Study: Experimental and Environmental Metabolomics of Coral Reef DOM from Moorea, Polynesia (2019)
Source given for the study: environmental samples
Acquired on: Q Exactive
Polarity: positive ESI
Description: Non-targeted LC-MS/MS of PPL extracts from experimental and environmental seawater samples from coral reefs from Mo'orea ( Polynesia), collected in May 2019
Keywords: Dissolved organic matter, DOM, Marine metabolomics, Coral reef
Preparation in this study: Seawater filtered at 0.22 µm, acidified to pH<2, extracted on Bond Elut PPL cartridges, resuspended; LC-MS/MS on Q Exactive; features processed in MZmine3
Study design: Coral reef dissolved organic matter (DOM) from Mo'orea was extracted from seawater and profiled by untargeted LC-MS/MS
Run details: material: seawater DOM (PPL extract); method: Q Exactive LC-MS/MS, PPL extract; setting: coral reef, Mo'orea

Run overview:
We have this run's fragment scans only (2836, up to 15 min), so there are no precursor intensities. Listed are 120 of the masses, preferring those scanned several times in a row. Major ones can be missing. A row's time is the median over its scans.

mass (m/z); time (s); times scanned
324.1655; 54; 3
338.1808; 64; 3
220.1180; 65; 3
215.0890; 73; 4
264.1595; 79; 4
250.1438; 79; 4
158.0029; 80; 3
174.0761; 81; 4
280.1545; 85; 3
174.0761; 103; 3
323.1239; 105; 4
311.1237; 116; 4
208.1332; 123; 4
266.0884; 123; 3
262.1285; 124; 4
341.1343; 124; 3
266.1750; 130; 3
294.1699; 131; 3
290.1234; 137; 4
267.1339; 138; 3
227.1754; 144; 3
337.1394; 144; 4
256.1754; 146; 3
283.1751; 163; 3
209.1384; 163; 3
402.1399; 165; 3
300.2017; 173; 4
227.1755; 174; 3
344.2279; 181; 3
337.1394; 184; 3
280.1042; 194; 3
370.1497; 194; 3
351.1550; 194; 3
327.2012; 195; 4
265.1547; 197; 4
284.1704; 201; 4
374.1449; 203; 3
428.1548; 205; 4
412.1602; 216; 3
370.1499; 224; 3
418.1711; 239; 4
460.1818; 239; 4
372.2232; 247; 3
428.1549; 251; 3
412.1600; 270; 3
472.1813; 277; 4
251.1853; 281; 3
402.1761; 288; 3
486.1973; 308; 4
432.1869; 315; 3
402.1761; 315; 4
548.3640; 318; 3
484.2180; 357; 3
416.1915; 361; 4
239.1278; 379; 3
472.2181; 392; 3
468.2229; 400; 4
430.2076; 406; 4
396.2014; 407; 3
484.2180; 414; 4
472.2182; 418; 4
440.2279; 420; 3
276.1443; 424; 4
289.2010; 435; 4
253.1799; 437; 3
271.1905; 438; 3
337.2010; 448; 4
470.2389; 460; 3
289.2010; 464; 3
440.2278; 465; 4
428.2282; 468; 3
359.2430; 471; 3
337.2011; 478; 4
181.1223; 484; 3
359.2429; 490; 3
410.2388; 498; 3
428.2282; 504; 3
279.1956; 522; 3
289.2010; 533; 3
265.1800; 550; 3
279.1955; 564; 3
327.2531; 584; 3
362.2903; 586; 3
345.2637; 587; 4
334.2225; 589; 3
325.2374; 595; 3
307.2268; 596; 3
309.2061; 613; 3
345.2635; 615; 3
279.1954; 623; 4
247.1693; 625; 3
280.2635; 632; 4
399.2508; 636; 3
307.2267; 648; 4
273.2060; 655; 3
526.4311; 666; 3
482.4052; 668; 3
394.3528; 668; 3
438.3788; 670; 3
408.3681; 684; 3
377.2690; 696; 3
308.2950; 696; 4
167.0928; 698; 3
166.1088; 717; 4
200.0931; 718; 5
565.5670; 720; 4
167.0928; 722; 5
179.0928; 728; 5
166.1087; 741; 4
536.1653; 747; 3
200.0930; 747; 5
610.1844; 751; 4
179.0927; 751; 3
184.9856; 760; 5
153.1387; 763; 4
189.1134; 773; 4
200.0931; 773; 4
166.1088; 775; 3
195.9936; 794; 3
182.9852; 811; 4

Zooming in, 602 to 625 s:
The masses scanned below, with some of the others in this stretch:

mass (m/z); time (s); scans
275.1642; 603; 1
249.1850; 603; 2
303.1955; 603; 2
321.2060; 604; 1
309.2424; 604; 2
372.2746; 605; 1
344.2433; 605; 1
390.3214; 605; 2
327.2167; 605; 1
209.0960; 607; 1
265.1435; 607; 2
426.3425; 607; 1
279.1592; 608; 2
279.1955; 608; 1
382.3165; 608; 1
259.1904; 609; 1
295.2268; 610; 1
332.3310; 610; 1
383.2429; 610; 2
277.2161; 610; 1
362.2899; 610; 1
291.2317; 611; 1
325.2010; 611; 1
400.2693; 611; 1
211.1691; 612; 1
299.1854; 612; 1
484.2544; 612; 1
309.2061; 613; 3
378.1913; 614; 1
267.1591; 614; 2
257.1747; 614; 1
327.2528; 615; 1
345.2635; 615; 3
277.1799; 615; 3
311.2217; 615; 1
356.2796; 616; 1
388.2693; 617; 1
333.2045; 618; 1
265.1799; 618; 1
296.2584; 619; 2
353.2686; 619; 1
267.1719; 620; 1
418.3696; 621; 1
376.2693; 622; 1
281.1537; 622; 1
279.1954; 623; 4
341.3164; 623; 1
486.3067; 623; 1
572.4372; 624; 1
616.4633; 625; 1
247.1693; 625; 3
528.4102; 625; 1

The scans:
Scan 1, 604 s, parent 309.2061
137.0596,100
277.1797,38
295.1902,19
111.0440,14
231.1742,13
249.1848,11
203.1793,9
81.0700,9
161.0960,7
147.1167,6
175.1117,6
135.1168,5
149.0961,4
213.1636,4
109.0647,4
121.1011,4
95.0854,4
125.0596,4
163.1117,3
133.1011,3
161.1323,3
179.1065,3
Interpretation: Composition C18H29O4+; not identified further.
Assigned peaks:
- 295.1902 C17H27O4+ (loss of CH2)
- 277.1797 C17H25O3+ (loss of CH4O)
- 249.1848 C16H25O2+ (loss of C2H4O2)
- 231.1742 C16H23O+ (loss of C2H6O3)
- 213.1636 C16H21+
- 203.1793 C15H23+ (loss of C3H6O4)
- 175.1117 C12H15O+ (loss of C6H14O3)
- 161.0960 C11H13O+ (loss of C7H16O3)
- 149.0961 C10H13O+ (loss of C8H16O3)
- 147.1167 C11H15+ (loss of C7H14O4)
- 137.0596 C8H9O2+ (loss of C10H20O2)
- 135.1168 C10H15+ (loss of C8H14O4)
- 111.0440 C6H7O2+ (loss of C12H22O2)
- 81.0700 C6H9+

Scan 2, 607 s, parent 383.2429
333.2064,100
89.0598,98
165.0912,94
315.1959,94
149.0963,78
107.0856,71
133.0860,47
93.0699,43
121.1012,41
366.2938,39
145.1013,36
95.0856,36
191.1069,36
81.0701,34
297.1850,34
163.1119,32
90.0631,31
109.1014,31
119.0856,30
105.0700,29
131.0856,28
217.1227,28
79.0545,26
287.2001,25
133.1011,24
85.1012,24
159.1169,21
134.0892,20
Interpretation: Ion C21H35O6+, likely [M+H]+ of C21H34O6; structure open.
Assigned peaks:
- 333.2064 C20H29O4+
- 315.1959 C20H27O3+
- 297.1850 C20H25O2+
- 287.2001 C19H27O2+
- 191.1069 C12H15O2+ (loss of C9H20O4)
- 165.0912 C10H13O2+
- 163.1119 C11H15O+
- 159.1169 C12H15+
- 149.0963 C10H13O+
- 145.1013 C11H13+
- 133.1011 C10H13+
- 131.0856 C10H11+
- 121.1012 C9H13+
- 119.0856 C9H11+
- 109.1014 C8H13+
- 107.0856 C8H11+
- 105.0700 C8H9+
- 95.0856 C7H11+
- 93.0699 C7H9+
- 85.1012 C6H13+
- 81.0701 C6H9+
- 79.0545 C6H7+

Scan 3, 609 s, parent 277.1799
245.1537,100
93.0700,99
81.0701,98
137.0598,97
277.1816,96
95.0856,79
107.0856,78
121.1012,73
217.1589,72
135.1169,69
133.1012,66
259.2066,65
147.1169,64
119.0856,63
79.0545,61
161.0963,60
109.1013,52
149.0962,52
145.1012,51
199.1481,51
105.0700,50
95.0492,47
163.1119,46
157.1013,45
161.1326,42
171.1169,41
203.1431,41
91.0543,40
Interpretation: Composition C17H25O3+; not identified further.
Assigned peaks:
- 277.1816 C17H25O3+ precursor
- 245.1537 C16H21O2+ (loss of CH4O)
- 217.1589 C15H21O+ (loss of C2H4O2)
- 203.1431 C14H19O+ (loss of C3H6O2)
- 199.1481 C15H19+ (loss of C2H6O3)
- 171.1169 C13H15+ (loss of C4H10O3)
- 163.1119 C11H15O+ (loss of C6H10O2)
- 161.1326 C12H17+ (loss of C5H8O3)
- 161.0963 C11H13O+ (loss of C6H12O2)
- 157.1013 C12H13+ (loss of C5H12O3)
- 149.0962 C10H13O+ (loss of C7H12O2)
- 147.1169 C11H15+ (loss of C6H10O3)
- 145.1012 C11H13+ (loss of C6H12O3)
- 137.0598 C8H9O2+ (loss of C9H16O)
- 135.1169 C10H15+ (loss of C7H10O3)
- 133.1012 C10H13+ (loss of C7H12O3)
- 121.1012 C9H13+ (loss of C8H12O3)
- 119.0856 C9H11+ (loss of C8H14O3)
- 109.1013 C8H13+ (loss of C9H12O3)
- 107.0856 C8H11+ (loss of C9H14O3)
- 105.0700 C8H9+ (loss of C9H16O3)
- 95.0856 C7H11+ (loss of C10H14O3)
- 95.0492 C6H7O+ (loss of C11H18O2)
- 93.0700 C7H9+ (loss of C10H16O3)
- 91.0543 C7H7+ (loss of C10H18O3)
- 81.0701 C6H9+ (loss of C11H16O3)
- 79.0545 C6H7+ (loss of C11H18O3)

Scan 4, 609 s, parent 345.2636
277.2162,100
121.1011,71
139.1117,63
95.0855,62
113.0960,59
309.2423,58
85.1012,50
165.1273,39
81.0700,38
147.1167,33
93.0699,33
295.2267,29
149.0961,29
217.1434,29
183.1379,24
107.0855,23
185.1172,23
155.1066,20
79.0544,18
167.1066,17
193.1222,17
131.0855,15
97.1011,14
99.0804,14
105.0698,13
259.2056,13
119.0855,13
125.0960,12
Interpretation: A weak lead: FA 18:1;O3 methyl ester, C19H36O5, [M+H]+.
Assigned peaks:
- 309.2423 C19H33O3+ (loss of 2 H2O)
- 295.2267 C18H31O3+
- 277.2162 C18H29O2+
- 259.2056 C18H27O+
- 217.1434 C11H21O4+ (loss of C8H16O)
- 185.1172 C10H17O3+ (loss of C9H20O2)
- 183.1379 C11H19O2+ (loss of C8H18O3)
- 167.1066 C10H15O2+
- 165.1273 C11H17O+
- 155.1066 C9H15O2+ (loss of C10H22O3)
- 149.0961 C10H13O+
- 147.1167 C11H15+
- 139.1117 C9H15O+
- 131.0855 C10H11+
- 125.0960 C8H13O+
- 121.1011 C9H13+
- 119.0855 C9H11+
- 113.0960 C7H13O+
- 107.0855 C8H11+
- 105.0698 C8H9+
- 99.0804 C6H11O+
- 97.1011 C7H13+
- 95.0855 C7H11+
- 93.0699 C7H9+
- 85.1012 C6H13+
- 81.0700 C6H9+
- 79.0544 C6H7+

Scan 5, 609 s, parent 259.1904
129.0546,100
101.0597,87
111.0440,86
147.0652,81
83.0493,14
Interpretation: Likely Mono(2-ethylhexyl) adipate, CCCCC(CC)COC(=O)CCCCC(=O)O or a close isomer (C14H26O4, [M+H]+). Likely class: Fatty Acyls.
Assigned peaks:
- 147.0652 C6H11O4+ (loss of C8H16)
- 129.0546 C6H9O3+ (loss of C8H18O)
- 111.0440 C6H7O2+
- 101.0597 C5H9O2+ (loss of C9H18O2)
- 83.0493 C5H7O+ (loss of C9H20O3)
Structure candidates for C14H26O4 [M+H]+, most likely first:
- Mono(2-ethylhexyl) adipate, CCCCC(CC)COC(=O)CCCCC(=O)O (20%)
- Diisobutyl adipate, CC(C)COC(=O)CCCCC(=O)OCC(C)C (4%)
- not listed (76%)

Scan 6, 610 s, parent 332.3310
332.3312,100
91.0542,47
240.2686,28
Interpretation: [M]+ of C23H42N: Benzyl-dimethyl-tetradecylammonium, CCCCCCCCCCCCCC[N+](C)(C)Cc1ccccc1, or an isomer much like it. Likely class: Benzene and substituted derivatives.
Assigned peaks:
- 332.3312 C23H42N+ precursor
- 240.2686 C16H34N+ (loss of C7H8)
- 91.0542 C7H7+

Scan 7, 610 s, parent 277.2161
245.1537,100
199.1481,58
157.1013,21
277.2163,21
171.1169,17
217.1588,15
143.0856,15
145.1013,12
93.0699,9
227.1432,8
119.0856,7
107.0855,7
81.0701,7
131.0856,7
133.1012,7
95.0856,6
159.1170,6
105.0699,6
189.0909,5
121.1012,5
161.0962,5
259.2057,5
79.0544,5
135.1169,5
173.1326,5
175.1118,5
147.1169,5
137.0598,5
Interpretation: Composition C18H29O2+; not identified further. Some main peaks are unassigned, so the spectrum may be mixed.

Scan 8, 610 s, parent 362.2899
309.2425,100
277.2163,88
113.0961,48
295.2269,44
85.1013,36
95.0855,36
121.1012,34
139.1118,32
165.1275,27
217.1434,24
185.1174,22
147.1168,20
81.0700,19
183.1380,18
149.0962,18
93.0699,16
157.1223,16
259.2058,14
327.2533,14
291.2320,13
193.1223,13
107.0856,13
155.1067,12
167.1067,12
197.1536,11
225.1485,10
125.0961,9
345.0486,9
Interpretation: Elutes with scan 4, and the two masses fit one molecule, C19H36O5, as [M+H]+ there and [M+NH4]+ here. A weak lead: FA 18:1;O3 methyl ester, C19H36O5, [M+NH4]+.
Assigned peaks:
- 327.2533 C19H35O4+ (loss of H2O + NH3)
- 309.2425 C19H33O3+ (loss of 2 H2O + NH3)
- 295.2269 C18H31O3+
- 291.2320 C19H31O2+
- 277.2163 C18H29O2+
- 259.2058 C18H27O+
- 217.1434 C11H21O4+ (loss of C8H19NO)
- 197.1536 C12H21O2+
- 193.1223 C12H17O2+
- 185.1174 C10H17O3+
- 183.1380 C11H19O2+
- 167.1067 C10H15O2+
- 165.1275 C11H17O+
- 157.1223 C9H17O2+
- 155.1067 C9H15O2+
- 149.0962 C10H13O+
- 147.1168 C11H15+
- 139.1118 C9H15O+
- 125.0961 C8H13O+
- 121.1012 C9H13+
- 113.0961 C7H13O+
- 107.0856 C8H11+
- 95.0855 C7H11+
- 93.0699 C7H9+
- 85.1013 C6H13+
- 81.0700 C6H9+

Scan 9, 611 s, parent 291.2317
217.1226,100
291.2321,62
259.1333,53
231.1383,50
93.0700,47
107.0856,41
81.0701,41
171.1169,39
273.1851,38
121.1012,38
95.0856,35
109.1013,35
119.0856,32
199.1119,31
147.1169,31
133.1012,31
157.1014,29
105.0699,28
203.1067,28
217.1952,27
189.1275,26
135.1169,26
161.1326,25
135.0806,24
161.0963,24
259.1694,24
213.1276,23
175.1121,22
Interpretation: Composition C19H31O2+; not identified further.
Assigned peaks:
- 291.2321 C19H31O2+ precursor
- 217.1952 C16H25+ (loss of C3H6O2)
- 189.1275 C13H17O+ (loss of C6H14O)
- 175.1121 C12H15O+ (loss of C7H16O)
- 161.1326 C12H17+ (loss of C7H14O2)
- 161.0963 C11H13O+ (loss of C8H18O)
- 157.1014 C12H13+
- 147.1169 C11H15+ (loss of C8H16O2)
- 135.1169 C10H15+ (loss of C9H16O2)
- 135.0806 C9H11O+ (loss of C10H20O)
- 133.1012 C10H13+ (loss of C9H18O2)
- 121.1012 C9H13+ (loss of C10H18O2)
- 119.0856 C9H11+ (loss of C10H20O2)
- 109.1013 C8H13+ (loss of C11H18O2)
- 107.0856 C8H11+ (loss of C11H20O2)
- 105.0699 C8H9+ (loss of C11H22O2)
- 95.0856 C7H11+ (loss of C12H20O2)
- 93.0700 C7H9+ (loss of C12H22O2)
- 81.0701 C6H9+

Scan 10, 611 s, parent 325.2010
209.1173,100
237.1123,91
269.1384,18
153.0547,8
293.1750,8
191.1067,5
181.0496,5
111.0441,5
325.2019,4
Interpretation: Ion C18H29O5+, likely [M+H]+ of C18H28O5; structure open.
Assigned peaks:
- 325.2019 C18H29O5+ precursor
- 293.1750 C17H25O4+ (loss of CH4O)
- 269.1384 C14H21O5+ (loss of C4H8)
- 237.1123 C13H17O4+ (loss of C5H12O)
- 209.1173 C12H17O3+ (loss of C6H12O2)
- 191.1067 C12H15O2+ (loss of C6H14O3)
- 181.0496 C9H9O4+ (loss of C9H20O)
- 153.0547 C8H9O3+ (loss of C10H20O2)
- 111.0441 C6H7O2+

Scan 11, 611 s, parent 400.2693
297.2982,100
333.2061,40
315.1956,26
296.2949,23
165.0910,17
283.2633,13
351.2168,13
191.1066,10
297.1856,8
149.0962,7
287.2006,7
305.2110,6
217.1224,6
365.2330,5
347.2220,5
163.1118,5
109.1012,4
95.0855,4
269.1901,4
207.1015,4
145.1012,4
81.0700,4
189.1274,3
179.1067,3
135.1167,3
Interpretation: Comes out with scan 2, and the two masses fit one molecule, C21H34O6, as [M+H]+ there and [M+NH4]+ here. That would make the ion C21H38NO6+.
Assigned peaks:
- 365.2330 C21H33O5+ (loss of H2O + NH3)
- 351.2168 C20H31O5+
- 347.2220 C21H31O4+ (loss of 2 H2O + NH3)
- 333.2061 C20H29O4+
- 315.1956 C20H27O3+
- 305.2110 C19H29O3+
- 297.1856 C20H25O2+
- 287.2006 C19H27O2+
- 283.2633 C18H35O2+ (loss of C3H3NO4)
- 217.1224 C14H17O2+
- 191.1066 C12H15O2+
- 165.0910 C10H13O2+
- 163.1118 C11H15O+
- 149.0962 C10H13O+
- 109.1012 C8H13+
- 95.0855 C7H11+

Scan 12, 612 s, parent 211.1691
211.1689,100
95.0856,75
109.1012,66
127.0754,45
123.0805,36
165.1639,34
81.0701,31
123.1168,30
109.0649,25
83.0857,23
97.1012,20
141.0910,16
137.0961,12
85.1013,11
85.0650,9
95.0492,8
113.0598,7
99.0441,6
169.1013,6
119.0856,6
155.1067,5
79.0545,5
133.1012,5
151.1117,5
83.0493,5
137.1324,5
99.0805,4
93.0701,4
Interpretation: Ion C13H23O2+, likely [M+H]+ of C13H22O2; structure open.
Assigned peaks:
- 211.1689 C13H23O2+ precursor
- 165.1639 C12H21+ (loss of CH2O2)
- 155.1067 C9H15O2+ (loss of C4H8)
- 151.1117 C10H15O+ (loss of C3H8O)
- 141.0910 C8H13O2+ (loss of C5H10)
- 137.1324 C10H17+ (loss of C3H6O2)
- 137.0961 C9H13O+ (loss of C4H10O)
- 133.1012 C10H13+
- 127.0754 C7H11O2+ (loss of C6H12)
- 123.1168 C9H15+ (loss of C4H8O2)
- 123.0805 C8H11O+ (loss of C5H12O)
- 113.0598 C6H9O2+ (loss of C7H14)
- 109.1012 C8H13+ (loss of C5H10O2)
- 109.0649 C7H9O+ (loss of C6H14O)
- 99.0805 C6H11O+ (loss of C7H12O)
- 99.0441 C5H7O2+ (loss of C8H16)
- 97.1012 C7H13+ (loss of C6H10O2)
- 95.0856 C7H11+ (loss of C6H12O2)
- 95.0492 C6H7O+ (loss of C7H16O)
- 93.0701 C7H9+ (loss of C6H14O2)
- 85.1013 C6H13+ (loss of C7H10O2)
- 85.0650 C5H9O+ (loss of C8H14O)
- 83.0857 C6H11+ (loss of C7H12O2)
- 83.0493 C5H7O+ (loss of C8H16O)
- 81.0701 C6H9+ (loss of C7H14O2)
- 79.0545 C6H7+ (loss of C7H16O2)

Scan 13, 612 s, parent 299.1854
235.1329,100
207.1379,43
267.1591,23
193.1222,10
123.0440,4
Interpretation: Composition C16H27O5+; not identified further.
Assigned peaks:
- 267.1591 C15H23O4+ (loss of CH4O)
- 235.1329 C14H19O3+
- 207.1379 C13H19O2+ (loss of C3H8O3)
- 193.1222 C12H17O2+ (loss of C4H10O3)

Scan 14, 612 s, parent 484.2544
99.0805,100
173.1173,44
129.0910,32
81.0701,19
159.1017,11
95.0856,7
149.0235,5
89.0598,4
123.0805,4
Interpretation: Ion formula probably C24H38NO9+. This ion alone may not settle the call.
Assigned peaks:
- 173.1173 C9H17O3+
- 159.1017 C8H15O3+
- 149.0235 C8H5O3+
- 129.0910 C7H13O2+
- 99.0805 C6H11O+
- 95.0856 C7H11+
- 89.0598 C4H9O2+
- 81.0701 C6H9+

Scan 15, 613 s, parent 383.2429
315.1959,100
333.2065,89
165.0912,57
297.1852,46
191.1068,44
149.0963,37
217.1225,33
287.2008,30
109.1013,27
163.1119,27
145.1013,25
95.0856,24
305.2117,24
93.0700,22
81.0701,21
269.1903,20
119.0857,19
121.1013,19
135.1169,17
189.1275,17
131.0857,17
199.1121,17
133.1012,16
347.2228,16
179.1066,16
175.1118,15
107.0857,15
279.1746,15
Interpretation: Ion C21H35O6+, likely [M+H]+ of C21H34O6; structure open.
Assigned peaks:
- 347.2228 C21H31O4+ (loss of 2 H2O)
- 333.2065 C20H29O4+
- 315.1959 C20H27O3+
- 305.2117 C19H29O3+ (loss of C2H6O3)
- 297.1852 C20H25O2+
- 287.2008 C19H27O2+
- 279.1746 C20H23O+
- 269.1903 C19H25O+
- 199.1121 C14H15O+
- 191.1068 C12H15O2+ (loss of C9H20O4)
- 189.1275 C13H17O+ (loss of C8H18O5)
- 179.1066 C11H15O2+
- 175.1118 C12H15O+
- 165.0912 C10H13O2+
- 163.1119 C11H15O+
- 149.0963 C10H13O+
- 145.1013 C11H13+
- 135.1169 C10H15+
- 133.1012 C10H13+
- 131.0857 C10H11+
- 121.1013 C9H13+
- 119.0857 C9H11+
- 109.1013 C8H13+
- 107.0857 C8H11+
- 95.0856 C7H11+
- 93.0700 C7H9+
- 81.0701 C6H9+

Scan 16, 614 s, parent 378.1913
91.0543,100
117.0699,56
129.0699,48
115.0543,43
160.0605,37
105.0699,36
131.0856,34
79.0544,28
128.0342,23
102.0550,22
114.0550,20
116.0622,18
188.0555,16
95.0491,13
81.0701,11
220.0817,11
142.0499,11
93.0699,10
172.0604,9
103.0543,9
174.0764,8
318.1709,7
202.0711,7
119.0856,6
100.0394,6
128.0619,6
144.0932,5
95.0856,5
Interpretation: Ion C20H28NO6+, likely [M+H]+ of C20H27NO6; structure open.
Assigned peaks:
- 318.1709 C18H24NO4+ (loss of C2H4O2)
- 220.0817 C8H14NO6+ (loss of C12H14)
- 202.0711 C8H12NO5+ (loss of C12H16O)
- 188.0555 C7H10NO5+ (loss of C13H18O)
- 174.0764 C7H12NO4+
- 172.0604 C7H10NO4+
- 160.0605 C6H10NO4+
- 142.0499 C6H8NO3+
- 131.0856 C10H11+
- 129.0699 C10H9+
- 128.0342 C5H6NO3+
- 119.0856 C9H11+
- 117.0699 C9H9+
- 116.0622 C9H8+•
- 115.0543 C9H7+
- 114.0550 C5H8NO2+
- 105.0699 C8H9+
- 103.0543 C8H7+
- 102.0550 C4H8NO2+
- 100.0394 C4H6NO2+
- 95.0856 C7H11+
- 95.0491 C6H7O+
- 93.0699 C7H9+
- 91.0543 C7H7+
- 81.0701 C6H9+
- 79.0544 C6H7+

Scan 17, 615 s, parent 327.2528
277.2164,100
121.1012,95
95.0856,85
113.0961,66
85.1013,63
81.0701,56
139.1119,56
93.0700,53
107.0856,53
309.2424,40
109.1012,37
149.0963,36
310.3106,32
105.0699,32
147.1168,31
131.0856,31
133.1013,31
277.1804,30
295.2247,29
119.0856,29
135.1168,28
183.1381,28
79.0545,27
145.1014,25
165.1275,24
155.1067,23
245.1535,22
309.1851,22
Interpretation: Comes out with scan 4, and the two masses fit one molecule, C19H36O5, as [M+H]+ there and [M+H-H2O]+ here. That would make the ion C19H35O4+.
Assigned peaks:
- 309.2424 C19H33O3+ (loss of H2O)
- 277.2164 C18H29O2+
- 183.1381 C11H19O2+ (loss of C8H16O2)
- 165.1275 C11H17O+ (loss of C8H18O3)
- 155.1067 C9H15O2+ (loss of C10H20O2)
- 149.0963 C10H13O+
- 147.1168 C11H15+
- 145.1014 C11H13+
- 139.1119 C9H15O+ (loss of C10H20O3)
- 135.1168 C10H15+ (loss of C9H20O4)
- 133.1013 C10H13+
- 131.0856 C10H11+
- 121.1012 C9H13+
- 119.0856 C9H11+
- 113.0961 C7H13O+
- 109.1012 C8H13+
- 107.0856 C8H11+
- 105.0699 C8H9+
- 95.0856 C7H11+
- 93.0700 C7H9+
- 85.1013 C6H13+
- 81.0701 C6H9+
- 79.0545 C6H7+

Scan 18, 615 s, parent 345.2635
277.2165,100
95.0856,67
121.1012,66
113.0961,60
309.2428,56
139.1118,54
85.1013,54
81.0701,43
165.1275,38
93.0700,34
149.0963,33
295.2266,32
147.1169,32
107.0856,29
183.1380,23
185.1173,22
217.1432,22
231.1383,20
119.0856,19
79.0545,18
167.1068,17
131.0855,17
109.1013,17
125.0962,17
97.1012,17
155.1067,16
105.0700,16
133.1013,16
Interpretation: A weak lead: FA 18:1;O3 methyl ester, C19H36O5, [M+H]+.
Assigned peaks:
- 309.2428 C19H33O3+ (loss of 2 H2O)
- 295.2266 C18H31O3+
- 277.2165 C18H29O2+
- 217.1432 C11H21O4+ (loss of C8H16O)
- 185.1173 C10H17O3+ (loss of C9H20O2)
- 183.1380 C11H19O2+ (loss of C8H18O3)
- 167.1068 C10H15O2+
- 165.1275 C11H17O+
- 155.1067 C9H15O2+ (loss of C10H22O3)
- 149.0963 C10H13O+
- 147.1169 C11H15+
- 139.1118 C9H15O+
- 133.1013 C10H13+
- 131.0855 C10H11+
- 125.0962 C8H13O+
- 121.1012 C9H13+
- 119.0856 C9H11+
- 113.0961 C7H13O+
- 109.1013 C8H13+
- 107.0856 C8H11+
- 105.0700 C8H9+
- 97.1012 C7H13+
- 95.0856 C7H11+
- 93.0700 C7H9+
- 85.1013 C6H13+
- 81.0701 C6H9+
- 79.0545 C6H7+

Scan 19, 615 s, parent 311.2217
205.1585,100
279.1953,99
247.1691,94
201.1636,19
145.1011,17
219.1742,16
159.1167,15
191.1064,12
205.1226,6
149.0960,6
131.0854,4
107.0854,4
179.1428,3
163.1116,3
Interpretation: Ion C18H31O4+, likely [M+H]+ of C18H30O4; structure open.
Assigned peaks:
- 279.1953 C17H27O3+ (loss of CH4O)
- 247.1691 C16H23O2+
- 219.1742 C15H23O+ (loss of C3H8O3)
- 205.1585 C14H21O+ (loss of C4H10O3)
- 201.1636 C15H21+
- 159.1167 C12H15+
- 149.0960 C10H13O+ (loss of C8H18O3)
- 145.1011 C11H13+
- 131.0854 C10H11+

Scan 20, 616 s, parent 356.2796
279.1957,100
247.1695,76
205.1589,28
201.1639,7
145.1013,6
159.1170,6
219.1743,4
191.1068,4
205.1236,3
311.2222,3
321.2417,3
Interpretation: Ion formula probably C20H38NO4+.

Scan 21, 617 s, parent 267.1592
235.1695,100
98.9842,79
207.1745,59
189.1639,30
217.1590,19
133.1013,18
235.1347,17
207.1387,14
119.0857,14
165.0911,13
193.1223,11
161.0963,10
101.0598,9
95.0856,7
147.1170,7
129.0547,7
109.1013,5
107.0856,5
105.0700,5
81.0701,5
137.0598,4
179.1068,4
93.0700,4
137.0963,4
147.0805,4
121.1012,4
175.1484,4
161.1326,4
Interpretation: Ion C15H23O4+, likely [M+H]+ of C15H22O4; structure open.

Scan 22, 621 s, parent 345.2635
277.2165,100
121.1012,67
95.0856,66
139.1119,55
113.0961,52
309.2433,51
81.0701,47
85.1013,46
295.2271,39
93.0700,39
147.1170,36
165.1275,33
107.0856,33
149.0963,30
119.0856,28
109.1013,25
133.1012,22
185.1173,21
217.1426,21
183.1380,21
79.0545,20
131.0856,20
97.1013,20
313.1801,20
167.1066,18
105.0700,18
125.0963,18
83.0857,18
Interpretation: A weak lead: FA 18:1;O3 methyl ester, C19H36O5, [M+H]+.
Assigned peaks:
- 309.2433 C19H33O3+ (loss of 2 H2O)
- 295.2271 C18H31O3+
- 277.2165 C18H29O2+
- 217.1426 C11H21O4+ (loss of C8H16O)
- 185.1173 C10H17O3+ (loss of C9H20O2)
- 183.1380 C11H19O2+ (loss of C8H18O3)
- 167.1066 C10H15O2+
- 165.1275 C11H17O+
- 149.0963 C10H13O+
- 147.1170 C11H15+
- 139.1119 C9H15O+
- 133.1012 C10H13+
- 131.0856 C10H11+
- 125.0963 C8H13O+
- 121.1012 C9H13+
- 119.0856 C9H11+
- 113.0961 C7H13O+
- 109.1013 C8H13+
- 107.0856 C8H11+
- 105.0700 C8H9+
- 97.1013 C7H13+
- 95.0856 C7H11+
- 93.0700 C7H9+
- 85.1013 C6H13+
- 83.0857 C6H11+
- 81.0701 C6H9+
- 79.0545 C6H7+

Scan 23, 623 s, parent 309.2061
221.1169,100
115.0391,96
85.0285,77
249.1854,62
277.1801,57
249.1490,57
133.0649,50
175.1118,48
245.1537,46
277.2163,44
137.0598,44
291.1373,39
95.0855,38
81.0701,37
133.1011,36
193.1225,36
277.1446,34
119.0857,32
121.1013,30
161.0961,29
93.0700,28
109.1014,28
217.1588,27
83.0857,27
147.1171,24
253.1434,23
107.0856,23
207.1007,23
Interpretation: Composition C18H29O4+; not identified further.
Assigned peaks:
- 277.1801 C17H25O3+ (loss of CH4O)
- 253.1434 C14H21O4+ (loss of C4H8)
- 249.1854 C16H25O2+ (loss of C2H4O2)
- 249.1490 C15H21O3+ (loss of C3H8O)
- 245.1537 C16H21O2+
- 221.1169 C13H17O3+ (loss of C5H12O)
- 217.1588 C15H21O+ (loss of C3H8O3)
- 207.1007 C12H15O3+ (loss of C6H14O)
- 193.1225 C12H17O2+ (loss of C6H12O2)
- 175.1118 C12H15O+ (loss of C6H14O3)
- 161.0961 C11H13O+ (loss of C7H16O3)
- 147.1171 C11H15+ (loss of C7H14O4)
- 137.0598 C8H9O2+ (loss of C10H20O2)
- 133.1011 C10H13+ (loss of C8H16O4)
- 133.0649 C9H9O+ (loss of C9H20O3)
- 121.1013 C9H13+ (loss of C9H16O4)
- 119.0857 C9H11+ (loss of C9H18O4)
- 115.0391 C5H7O3+ (loss of C13H22O)
- 109.1014 C8H13+
- 107.0856 C8H11+
- 95.0855 C7H11+
- 93.0700 C7H9+
- 85.0285 C4H5O2+
- 83.0857 C6H11+
- 81.0701 C6H9+

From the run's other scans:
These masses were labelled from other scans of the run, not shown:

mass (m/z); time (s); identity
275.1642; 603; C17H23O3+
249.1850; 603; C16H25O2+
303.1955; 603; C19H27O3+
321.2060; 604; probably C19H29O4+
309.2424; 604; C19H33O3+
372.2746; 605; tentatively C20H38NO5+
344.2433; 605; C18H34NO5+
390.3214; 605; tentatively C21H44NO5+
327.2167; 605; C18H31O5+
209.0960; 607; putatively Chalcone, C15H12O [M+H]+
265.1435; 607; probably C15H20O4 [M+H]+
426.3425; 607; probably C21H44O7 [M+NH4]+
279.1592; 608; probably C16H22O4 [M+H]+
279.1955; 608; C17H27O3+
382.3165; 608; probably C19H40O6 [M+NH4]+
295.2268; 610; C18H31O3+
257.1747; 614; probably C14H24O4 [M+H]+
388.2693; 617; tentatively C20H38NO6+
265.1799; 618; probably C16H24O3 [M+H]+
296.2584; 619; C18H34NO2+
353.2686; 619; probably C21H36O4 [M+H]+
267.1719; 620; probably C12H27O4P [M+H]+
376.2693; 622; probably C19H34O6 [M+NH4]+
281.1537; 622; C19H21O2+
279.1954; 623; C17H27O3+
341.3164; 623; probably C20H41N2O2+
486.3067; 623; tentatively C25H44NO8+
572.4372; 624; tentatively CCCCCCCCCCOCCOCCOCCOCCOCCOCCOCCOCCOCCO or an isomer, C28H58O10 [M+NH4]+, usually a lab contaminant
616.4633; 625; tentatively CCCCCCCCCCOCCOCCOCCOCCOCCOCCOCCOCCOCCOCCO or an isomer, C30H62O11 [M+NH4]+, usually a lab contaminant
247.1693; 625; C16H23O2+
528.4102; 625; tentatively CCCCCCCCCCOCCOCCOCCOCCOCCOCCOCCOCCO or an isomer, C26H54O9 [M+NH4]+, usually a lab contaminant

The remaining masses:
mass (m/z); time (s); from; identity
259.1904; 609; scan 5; likely Mono(2-ethylhexyl) adipate or an isomer, C14H26O4 [M+H]+, usually a lab contaminant
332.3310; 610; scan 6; Benzyl-dimethyl-tetradecylammonium or an isomer, C23H42N [M]+, usually a lab contaminant
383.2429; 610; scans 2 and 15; probably C21H34O6 [M+H]+
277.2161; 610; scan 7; probably C18H29O2+ (the spectrum may be mixed)
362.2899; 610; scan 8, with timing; probably [M+NH4]+ of the molecule that gives 345.2635 (tentatively FA 18:1;O3 methyl ester)
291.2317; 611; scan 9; C19H31O2+
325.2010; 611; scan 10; probably C18H28O5 [M+H]+
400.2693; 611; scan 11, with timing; probably [M+NH4]+ of the molecule that gives 383.2429 (C21H34O6)
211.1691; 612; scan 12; probably C13H22O2 [M+H]+
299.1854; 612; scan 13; C16H27O5+
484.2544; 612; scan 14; tentatively C24H38NO9+
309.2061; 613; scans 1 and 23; C18H29O4+
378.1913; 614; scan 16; probably C20H27NO6 [M+H]+
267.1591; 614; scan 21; probably C15H22O4 [M+H]+
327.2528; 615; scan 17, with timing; probably [M+H-H2O]+ of the molecule that gives 345.2635 (tentatively FA 18:1;O3 methyl ester)
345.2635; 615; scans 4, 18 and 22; tentatively FA 18:1;O3 methyl ester, C19H36O5 [M+H]+
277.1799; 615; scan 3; C17H25O3+
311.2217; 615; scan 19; probably C18H30O4 [M+H]+
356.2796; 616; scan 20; tentatively C20H38NO4+
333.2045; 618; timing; probably [M+Na]+ of the molecule that gives 311.2217 (C18H30O4)
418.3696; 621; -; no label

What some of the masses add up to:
- At 610 s, 2 masses probably come from one molecule, C21H34O6: 383.2429 [M+H]+ and 400.2693 [M+NH4]+.
- At 615 s, 3 masses probably come from one molecule, tentatively FA 18:1;O3 methyl ester (C19H36O5): 345.2635 [M+H]+, 362.2899 [M+NH4]+ and 327.2528 [M+H-H2O]+.
- At 615 s, 2 masses probably come from one molecule, C18H30O4: 311.2217 [M+H]+ and 333.2045 [M+Na]+.